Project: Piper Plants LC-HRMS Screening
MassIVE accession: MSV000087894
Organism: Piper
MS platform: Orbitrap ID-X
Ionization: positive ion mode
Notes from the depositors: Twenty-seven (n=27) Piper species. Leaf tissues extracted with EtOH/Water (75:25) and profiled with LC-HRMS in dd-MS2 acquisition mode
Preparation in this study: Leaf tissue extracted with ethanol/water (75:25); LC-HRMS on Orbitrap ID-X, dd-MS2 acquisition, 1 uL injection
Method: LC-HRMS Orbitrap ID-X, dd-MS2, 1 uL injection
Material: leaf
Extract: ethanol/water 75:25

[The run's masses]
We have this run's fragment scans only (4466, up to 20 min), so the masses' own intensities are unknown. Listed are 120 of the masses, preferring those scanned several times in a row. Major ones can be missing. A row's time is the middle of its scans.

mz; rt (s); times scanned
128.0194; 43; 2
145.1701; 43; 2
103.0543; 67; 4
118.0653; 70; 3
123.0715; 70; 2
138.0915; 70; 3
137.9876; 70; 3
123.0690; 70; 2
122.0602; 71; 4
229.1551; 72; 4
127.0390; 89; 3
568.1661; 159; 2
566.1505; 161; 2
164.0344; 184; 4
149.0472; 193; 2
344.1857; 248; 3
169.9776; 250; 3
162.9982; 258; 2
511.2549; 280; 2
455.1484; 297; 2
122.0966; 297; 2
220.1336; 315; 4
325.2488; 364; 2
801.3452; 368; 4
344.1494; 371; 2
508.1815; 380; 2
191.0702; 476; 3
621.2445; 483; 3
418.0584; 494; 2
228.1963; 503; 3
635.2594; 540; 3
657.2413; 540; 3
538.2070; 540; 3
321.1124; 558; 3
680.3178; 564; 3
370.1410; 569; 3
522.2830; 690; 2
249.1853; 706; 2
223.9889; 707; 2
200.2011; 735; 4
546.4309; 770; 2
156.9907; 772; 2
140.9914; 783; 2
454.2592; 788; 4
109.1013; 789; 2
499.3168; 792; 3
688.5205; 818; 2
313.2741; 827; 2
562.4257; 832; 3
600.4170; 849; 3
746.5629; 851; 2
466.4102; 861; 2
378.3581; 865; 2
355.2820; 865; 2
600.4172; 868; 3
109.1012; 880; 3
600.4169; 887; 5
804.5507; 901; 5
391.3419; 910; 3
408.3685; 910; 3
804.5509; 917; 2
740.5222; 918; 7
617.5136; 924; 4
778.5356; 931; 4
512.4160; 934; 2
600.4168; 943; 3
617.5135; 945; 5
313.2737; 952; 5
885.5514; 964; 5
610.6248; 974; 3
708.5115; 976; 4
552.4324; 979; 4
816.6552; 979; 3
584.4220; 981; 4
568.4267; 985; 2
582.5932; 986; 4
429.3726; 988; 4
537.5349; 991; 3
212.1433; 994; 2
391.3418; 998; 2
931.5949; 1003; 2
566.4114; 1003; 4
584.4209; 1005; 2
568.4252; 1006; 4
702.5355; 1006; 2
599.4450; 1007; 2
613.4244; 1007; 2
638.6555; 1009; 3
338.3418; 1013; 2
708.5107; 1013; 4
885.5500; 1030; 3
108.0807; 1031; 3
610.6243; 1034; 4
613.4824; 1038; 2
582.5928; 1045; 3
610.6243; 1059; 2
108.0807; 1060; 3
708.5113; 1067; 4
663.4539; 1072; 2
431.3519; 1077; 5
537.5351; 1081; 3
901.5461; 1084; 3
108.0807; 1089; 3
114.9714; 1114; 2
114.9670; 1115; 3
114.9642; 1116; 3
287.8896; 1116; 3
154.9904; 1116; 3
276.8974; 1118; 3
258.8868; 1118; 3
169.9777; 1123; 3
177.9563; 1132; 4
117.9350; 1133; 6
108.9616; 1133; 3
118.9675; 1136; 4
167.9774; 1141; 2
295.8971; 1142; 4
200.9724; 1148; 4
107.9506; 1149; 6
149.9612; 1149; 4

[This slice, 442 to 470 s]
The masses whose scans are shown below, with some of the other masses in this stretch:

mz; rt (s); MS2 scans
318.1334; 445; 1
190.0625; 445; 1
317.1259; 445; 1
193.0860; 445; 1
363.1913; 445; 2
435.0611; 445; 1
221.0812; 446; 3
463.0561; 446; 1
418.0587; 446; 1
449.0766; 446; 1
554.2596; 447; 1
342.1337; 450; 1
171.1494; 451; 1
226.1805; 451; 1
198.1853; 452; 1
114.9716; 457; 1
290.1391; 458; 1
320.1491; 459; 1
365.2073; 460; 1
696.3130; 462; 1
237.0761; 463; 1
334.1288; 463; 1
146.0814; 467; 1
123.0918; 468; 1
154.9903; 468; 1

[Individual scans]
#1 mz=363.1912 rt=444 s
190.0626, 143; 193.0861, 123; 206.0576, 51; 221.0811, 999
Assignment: Tentatively COc1cc(C=CC(=O)NCCCN2CCCC2=O)cc(OC)c1OC (C19H26N2O5, [M+H]+). Estimated probability 0.68. Class: Cinnamic acids and derivatives.
Peak assignments:
221.0811 C12H13O4+ (C7H14N2O lost)
193.0861 C11H13O3+ (C8H14N2O2 lost)
190.0626 C11H10O3+•
Possible structures for C19H26N2O5 [M+H]+ (probability):
COc1cc(C=CC(=O)NCCCN2CCCC2=O)cc(OC)c1OC 0.68
COc1cc(C=CC(=O)N2CCC(N(C)C)CC2=O)cc(OC)c1OC 0.03
not listed 0.29

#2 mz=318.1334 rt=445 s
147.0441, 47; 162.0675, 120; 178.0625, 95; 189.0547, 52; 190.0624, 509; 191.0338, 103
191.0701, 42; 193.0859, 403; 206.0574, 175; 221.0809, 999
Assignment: [M+H]+ of Piperlongumine (C17H19NO5); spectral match. COc1cc(C=CC(=O)N2CCC=CC2=O)cc(OC)c1OC Regioisomers cannot be ruled out by MS2.
Peak assignments:
221.0809 C12H13O4+ (C5H7NO lost)
206.0574 C11H10O4+•
193.0859 C11H13O3+ (C6H7NO2 lost)
191.0701 C11H11O3+ (C6H9NO2 lost)
191.0338 C10H7O4+ (C7H13NO lost)
190.0624 C11H10O3+•
189.0547 C11H9O3+ (C6H11NO2 lost)
162.0675 C10H10O2+•
147.0441 C9H7O2+ coumaroyl acylium

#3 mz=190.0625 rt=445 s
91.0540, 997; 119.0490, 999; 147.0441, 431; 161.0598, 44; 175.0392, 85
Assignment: By mass alone: 91.0540 C7H7+. Tentative formulas, best first: C7H13NO3P+ 0.45. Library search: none.

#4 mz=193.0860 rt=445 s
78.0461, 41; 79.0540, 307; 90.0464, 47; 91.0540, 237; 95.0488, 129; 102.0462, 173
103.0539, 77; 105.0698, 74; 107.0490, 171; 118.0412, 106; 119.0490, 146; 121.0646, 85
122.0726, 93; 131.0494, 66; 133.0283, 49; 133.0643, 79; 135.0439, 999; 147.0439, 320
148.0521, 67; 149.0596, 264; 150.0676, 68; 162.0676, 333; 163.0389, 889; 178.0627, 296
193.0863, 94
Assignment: Ion formula C11H13O3+; adduct and structure open. Estimated probability 1.00.
Peak assignments:
193.0863 C11H13O3+ precursor
178.0627 C10H10O3+•
163.0389 C9H7O3+ (C2H6 lost)
162.0676 C10H10O2+•
149.0596 C9H9O2+ (C2H4O lost)
147.0439 C9H7O2+ (C2H6O lost)
135.0439 C8H7O2+ (C3H6O lost)
133.0643 C9H9O+ (C2H4O2 lost)
133.0283 C8H5O2+ (C3H8O lost)
131.0494 C9H7O+ (C2H6O2 lost)
121.0646 C8H9O+ (C3H4O2 lost)
119.0490 C8H7O+ (C3H6O2 lost)
118.0412 C8H6O+•
107.0490 C7H7O+ (C4H6O2 lost)
105.0698 C8H9+ (C3H4O3 lost)
103.0539 C8H7+ (C3H6O3 lost)
102.0462 C8H6+•
95.0488 C6H7O+ (C5H6O2 lost)
91.0540 C7H7+ (C4H6O3 lost)
79.0540 C6H7+ (C5H6O3 lost)

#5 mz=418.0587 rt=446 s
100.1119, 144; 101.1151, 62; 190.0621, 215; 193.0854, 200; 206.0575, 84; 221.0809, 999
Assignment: By mass alone: 100.1119 C6H14N+. Tentative formulas, best first: C19H16NO8S+ 0.23. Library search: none.

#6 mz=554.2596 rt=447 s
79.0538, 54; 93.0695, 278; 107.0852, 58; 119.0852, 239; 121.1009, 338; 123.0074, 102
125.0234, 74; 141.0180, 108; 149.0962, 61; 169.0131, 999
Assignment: Tentative formulas, best first: C27H40NO11+ 0.83. Top candidate: [M+NH4]+ of C27H36O11. Under C27H40NO11+: assigned ions: 169.0131 C7H5O5+, 149.0962 C10H13O+, 141.0180 C6H5O4+, 125.0234 C6H5O3+, 121.1009 C9H13+, 119.0852 C9H11+, 107.0852 C8H11+, 93.0695 C7H9+, 79.0538 C6H7+. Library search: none.

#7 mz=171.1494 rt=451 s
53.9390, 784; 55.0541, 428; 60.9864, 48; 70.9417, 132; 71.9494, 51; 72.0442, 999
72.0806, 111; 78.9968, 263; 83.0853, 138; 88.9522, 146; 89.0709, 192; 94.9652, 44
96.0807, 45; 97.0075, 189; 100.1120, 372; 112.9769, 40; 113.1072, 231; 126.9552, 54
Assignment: C9H19N2O+; most likely C9H18N2O as [M+H]+. No structure assigned. Estimated probability 0.85.
Peak assignments:
113.1072 C6H13N2+ (C3H6O lost)
100.1120 C6H14N+ (C3H5NO lost)
96.0807 C6H10N+ (C3H9NO lost)
89.0709 C3H9N2O+ (C6H10 lost)
83.0853 C6H11+ (C3H8N2O lost)
72.0806 C4H10N+ (C5H9NO lost)
72.0442 C3H6NO+ (C6H13N lost)
55.0541 C4H7+ (C5H12N2O lost)

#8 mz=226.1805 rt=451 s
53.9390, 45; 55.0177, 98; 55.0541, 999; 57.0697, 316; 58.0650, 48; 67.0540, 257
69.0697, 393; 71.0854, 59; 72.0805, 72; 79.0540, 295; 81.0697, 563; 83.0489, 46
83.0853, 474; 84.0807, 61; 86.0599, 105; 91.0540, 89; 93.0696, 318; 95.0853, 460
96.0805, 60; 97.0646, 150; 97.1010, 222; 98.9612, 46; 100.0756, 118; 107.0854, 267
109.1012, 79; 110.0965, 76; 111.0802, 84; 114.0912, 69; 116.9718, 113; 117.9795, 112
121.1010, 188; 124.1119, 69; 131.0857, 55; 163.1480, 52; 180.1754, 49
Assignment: Ion formula C13H24NO2+; adduct and structure open. Estimated probability 1.00.
Peak assignments:
180.1754 C12H22N+ (CH2O2 lost)
163.1480 C12H19+ (CH5NO2 lost)
131.0857 C10H11+
124.1119 C8H14N+ (C5H10O2 lost)
121.1010 C9H13+ (C4H11NO2 lost)
114.0912 C6H12NO+ (C7H12O lost)
111.0802 C7H11O+ (C6H13NO lost)
110.0965 C7H12N+ (C6H12O2 lost)
109.1012 C8H13+ (C5H11NO2 lost)
107.0854 C8H11+ (C5H13NO2 lost)
100.0756 C5H10NO+ (C8H14O lost)
97.1010 C7H13+ (C6H11NO2 lost)
97.0646 C6H9O+ (C7H15NO lost)
96.0805 C6H10N+ (C7H14O2 lost)
95.0853 C7H11+ (C6H13NO2 lost)
93.0696 C7H9+ (C6H15NO2 lost)
91.0540 C7H7+
86.0599 C4H8NO+ (C9H16O lost)
84.0807 C5H10N+ (C8H14O2 lost)
83.0853 C6H11+ (C7H13NO2 lost)
83.0489 C5H7O+ (C8H17NO lost)
81.0697 C6H9+ (C7H15NO2 lost)
79.0540 C6H7+ (C7H17NO2 lost)
72.0805 C4H10N+ (C9H14O2 lost)
71.0854 C5H11+ (C8H13NO2 lost)
69.0697 C5H9+ (C8H15NO2 lost)
67.0540 C5H7+ (C8H17NO2 lost)
58.0650 C3H8N+ (C10H16O2 lost)
57.0697 C4H9+ (C9H15NO2 lost)
55.0541 C4H7+ (C9H17NO2 lost)
55.0177 C3H3O+ (C10H21NO lost)

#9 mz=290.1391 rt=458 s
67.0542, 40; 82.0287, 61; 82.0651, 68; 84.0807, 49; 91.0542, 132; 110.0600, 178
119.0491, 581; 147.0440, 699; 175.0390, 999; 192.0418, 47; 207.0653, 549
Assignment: C16H20NO4+; most likely C16H19NO4 as [M+H]+. No structure assigned. Estimated probability 0.90. Class: Cinnamic acids and derivatives.
Peak assignments:
207.0653 C11H11O4+ (C5H9N lost)
175.0390 C10H7O3+ (C6H13NO lost)
147.0440 C9H7O2+ (C7H13NO2 lost)
119.0491 C8H7O+ (C8H13NO3 lost)
110.0600 C6H8NO+ (C10H12O3 lost)
91.0542 C7H7+ (C9H13NO4 lost)
84.0807 C5H10N+
82.0651 C5H8N+
82.0287 C4H4NO+
67.0542 C5H7+
Possible structures for C16H19NO4 [M+H]+ (probability):
COc1cc(C=CC(=O)N2C=CCCC2)cc(OC)c1O (in silico) 0.16
not listed 0.84

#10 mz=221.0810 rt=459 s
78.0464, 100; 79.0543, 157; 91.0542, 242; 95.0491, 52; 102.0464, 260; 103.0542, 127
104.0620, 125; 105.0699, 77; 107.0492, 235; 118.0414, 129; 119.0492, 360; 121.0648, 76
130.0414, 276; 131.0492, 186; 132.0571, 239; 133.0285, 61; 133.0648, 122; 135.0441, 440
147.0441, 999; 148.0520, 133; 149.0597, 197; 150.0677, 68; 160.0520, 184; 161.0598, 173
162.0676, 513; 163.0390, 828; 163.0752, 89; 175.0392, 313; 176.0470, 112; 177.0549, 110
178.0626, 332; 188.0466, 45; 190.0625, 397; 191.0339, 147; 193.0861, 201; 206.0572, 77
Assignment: Ion formula C12H13O4+; adduct and structure open. Estimated probability 1.00. Class: Cinnamic acids and derivatives.
Peak assignments:
193.0861 C11H13O3+ (CO lost)
191.0339 C10H7O4+ (C2H6 lost)
190.0625 C11H10O3+•
178.0626 C10H10O3+•
177.0549 C10H9O3+ (C2H4O lost)
176.0470 C10H8O3+•
175.0392 C10H7O3+ (C2H6O lost)
163.0752 C10H11O2+ (C2H2O2 lost)
163.0390 C9H7O3+ (C3H6O lost)
162.0676 C10H10O2+•
161.0598 C10H9O2+ (C2H4O2 lost)
160.0520 C10H8O2+•
149.0597 C9H9O2+ (C3H4O2 lost)
148.0520 C9H8O2+•
147.0441 C9H7O2+ (C3H6O2 lost)
135.0441 C8H7O2+ (C4H6O2 lost)
133.0648 C9H9O+ (C3H4O3 lost)
133.0285 C8H5O2+ (C4H8O2 lost)
132.0571 C9H8O+•
131.0492 C9H7O+ (C3H6O3 lost)
130.0414 C9H6O+•
121.0648 C8H9O+ (C4H4O3 lost)
119.0492 C8H7O+ (C4H6O3 lost)
118.0414 C8H6O+•
107.0492 C7H7O+ (C5H6O3 lost)
105.0699 C8H9+ (C4H4O4 lost)
104.0620 C8H8+•
103.0542 C8H7+ (C4H6O4 lost)
102.0464 C8H6+•
95.0491 C6H7O+ (C6H6O3 lost)
91.0542 C7H7+ (C5H6O4 lost)
79.0543 C6H7+ (C6H6O4 lost)
78.0464 C6H6+•

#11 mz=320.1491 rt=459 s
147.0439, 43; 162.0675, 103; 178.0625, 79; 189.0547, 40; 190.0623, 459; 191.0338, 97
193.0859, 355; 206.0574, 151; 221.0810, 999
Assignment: Dihydropiplartine, C17H21NO5, [M+H]+, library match (level 2). SMILES COc1cc(C=CC(=O)N2CCCCC2=O)cc(OC)c1OC.
Peak assignments:
221.0810 C12H13O4+ (C5H9NO lost)
206.0574 C11H10O4+•
193.0859 C11H13O3+ (C6H9NO2 lost)
190.0623 C11H10O3+•
189.0547 C11H9O3+ (C6H13NO2 lost)
162.0675 C10H10O2+•
147.0439 C9H7O2+ coumaroyl acylium

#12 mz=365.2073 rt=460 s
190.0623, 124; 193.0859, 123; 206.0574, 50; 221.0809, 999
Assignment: C19H29N2O5+; most likely C19H28N2O5 as [M+H]+. No structure assigned. Estimated probability 0.97.
Peak assignments:
221.0809 C12H13O4+ (C7H16N2O lost)
193.0859 C11H13O3+ (C8H16N2O2 lost)
190.0623 C11H10O3+•
Possible structures for C19H28N2O5 [M+H]+ (probability):
COc1cc(C=CC(=O)NCCCN2CCOCC2)cc(OC)c1OC (in silico) 0.20
not listed 0.80

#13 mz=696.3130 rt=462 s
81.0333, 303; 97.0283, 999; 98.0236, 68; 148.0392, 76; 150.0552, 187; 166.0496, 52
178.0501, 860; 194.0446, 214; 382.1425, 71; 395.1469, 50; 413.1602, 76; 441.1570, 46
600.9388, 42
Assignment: By mass alone: 98.0236 C4H4NO2+, 97.0283 C5H5O2+, 81.0333 C5H5O+. Tentative formulas, best first: C36H46N3O11+ 0.13. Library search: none.

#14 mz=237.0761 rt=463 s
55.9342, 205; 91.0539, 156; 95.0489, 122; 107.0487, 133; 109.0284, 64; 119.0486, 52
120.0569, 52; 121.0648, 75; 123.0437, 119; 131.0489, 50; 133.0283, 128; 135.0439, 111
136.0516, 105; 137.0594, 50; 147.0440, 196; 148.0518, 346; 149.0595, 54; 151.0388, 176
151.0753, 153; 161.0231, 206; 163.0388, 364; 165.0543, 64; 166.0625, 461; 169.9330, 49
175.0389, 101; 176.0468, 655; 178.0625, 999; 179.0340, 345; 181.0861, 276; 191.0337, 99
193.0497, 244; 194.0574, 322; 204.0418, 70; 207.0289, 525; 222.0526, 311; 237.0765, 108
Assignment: Ion formula C12H13O5+; adduct and structure open. Estimated probability 1.00.
Peak assignments:
237.0765 C12H13O5+ precursor
222.0526 C11H10O5+•
207.0289 C10H7O5+ (C2H6 lost)
194.0574 C10H10O4+•
193.0497 C10H9O4+ (C2H4O lost)
191.0337 C10H7O4+ (C2H6O lost)
181.0861 C10H13O3+ (C2O2 lost)
179.0340 C9H7O4+ (C3H6O lost)
178.0625 C10H10O3+•
176.0468 C10H8O3+•
175.0389 C10H7O3+ (C2H6O2 lost)
166.0625 C9H10O3+•
165.0543 C9H9O3+ (C3H4O2 lost)
163.0388 C9H7O3+ (C3H6O2 lost)
161.0231 C9H5O3+ (C3H8O2 lost)
151.0753 C9H11O2+ (C3H2O3 lost)
151.0388 C8H7O3+ (C4H6O2 lost)
149.0595 C9H9O2+ (C3H4O3 lost)
148.0518 C9H8O2+•
147.0440 C9H7O2+ (C3H6O3 lost)
137.0594 C8H9O2+ (C4H4O3 lost)
136.0516 C8H8O2+•
135.0439 C8H7O2+ (C4H6O3 lost)
133.0283 C8H5O2+ (C4H8O3 lost)
131.0489 C9H7O+ (C3H6O4 lost)
123.0437 C7H7O2+ (C5H6O3 lost)
121.0648 C8H9O+ (C4H4O4 lost)
119.0486 C8H7O+ (C4H6O4 lost)
109.0284 C6H5O2+ (C6H8O3 lost)
107.0487 C7H7O+ (C5H6O4 lost)
95.0489 C6H7O+ (C6H6O4 lost)
91.0539 C7H7+ (C5H6O5 lost)

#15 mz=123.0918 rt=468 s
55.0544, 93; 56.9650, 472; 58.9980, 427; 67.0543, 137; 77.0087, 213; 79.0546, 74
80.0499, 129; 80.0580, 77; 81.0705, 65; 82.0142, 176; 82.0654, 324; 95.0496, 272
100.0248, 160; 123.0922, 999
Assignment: By mass alone: 82.0654 C5H8N+, 80.0499 C5H6N+, 79.0546 C6H7+, 67.0543 C5H7+, 55.0544 C4H7+. No confident formula. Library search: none.

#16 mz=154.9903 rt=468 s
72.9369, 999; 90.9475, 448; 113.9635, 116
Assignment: Likely inorganic or metal-containing ion. Estimated probability 0.80.

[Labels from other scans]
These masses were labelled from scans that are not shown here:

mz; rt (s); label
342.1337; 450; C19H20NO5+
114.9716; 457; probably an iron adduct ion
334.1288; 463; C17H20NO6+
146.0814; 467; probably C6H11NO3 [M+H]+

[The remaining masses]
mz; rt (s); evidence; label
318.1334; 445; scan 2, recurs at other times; putatively Piperlongumine, C17H19NO5 [M+H]+ (perhaps background, or a peak's tail)
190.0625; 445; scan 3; unlabelled
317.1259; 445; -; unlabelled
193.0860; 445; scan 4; C11H13O3+
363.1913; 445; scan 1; tentatively COc1cc(C=CC(=O)NCCCN2CCCC2=O)cc(OC)c1OC, C19H26N2O5 [M+H]+
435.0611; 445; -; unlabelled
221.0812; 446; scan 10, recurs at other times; C12H13O4+ (perhaps background, or a peak's tail)
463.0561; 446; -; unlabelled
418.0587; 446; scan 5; unlabelled
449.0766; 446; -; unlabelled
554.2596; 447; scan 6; unlabelled
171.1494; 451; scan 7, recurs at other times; probably C9H18N2O [M+H]+ (perhaps background, or a peak's tail)
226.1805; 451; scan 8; C13H24NO2+
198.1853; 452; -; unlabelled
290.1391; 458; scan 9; probably C16H19NO4 [M+H]+
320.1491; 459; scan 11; putatively Dihydropiplartine, C17H21NO5 [M+H]+
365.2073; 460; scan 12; probably C19H28N2O5 [M+H]+
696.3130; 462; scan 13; unlabelled
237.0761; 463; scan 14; C12H13O5+
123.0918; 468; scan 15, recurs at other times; unlabelled (perhaps background, or a peak's tail)
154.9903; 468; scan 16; probably an inorganic or metal-containing ion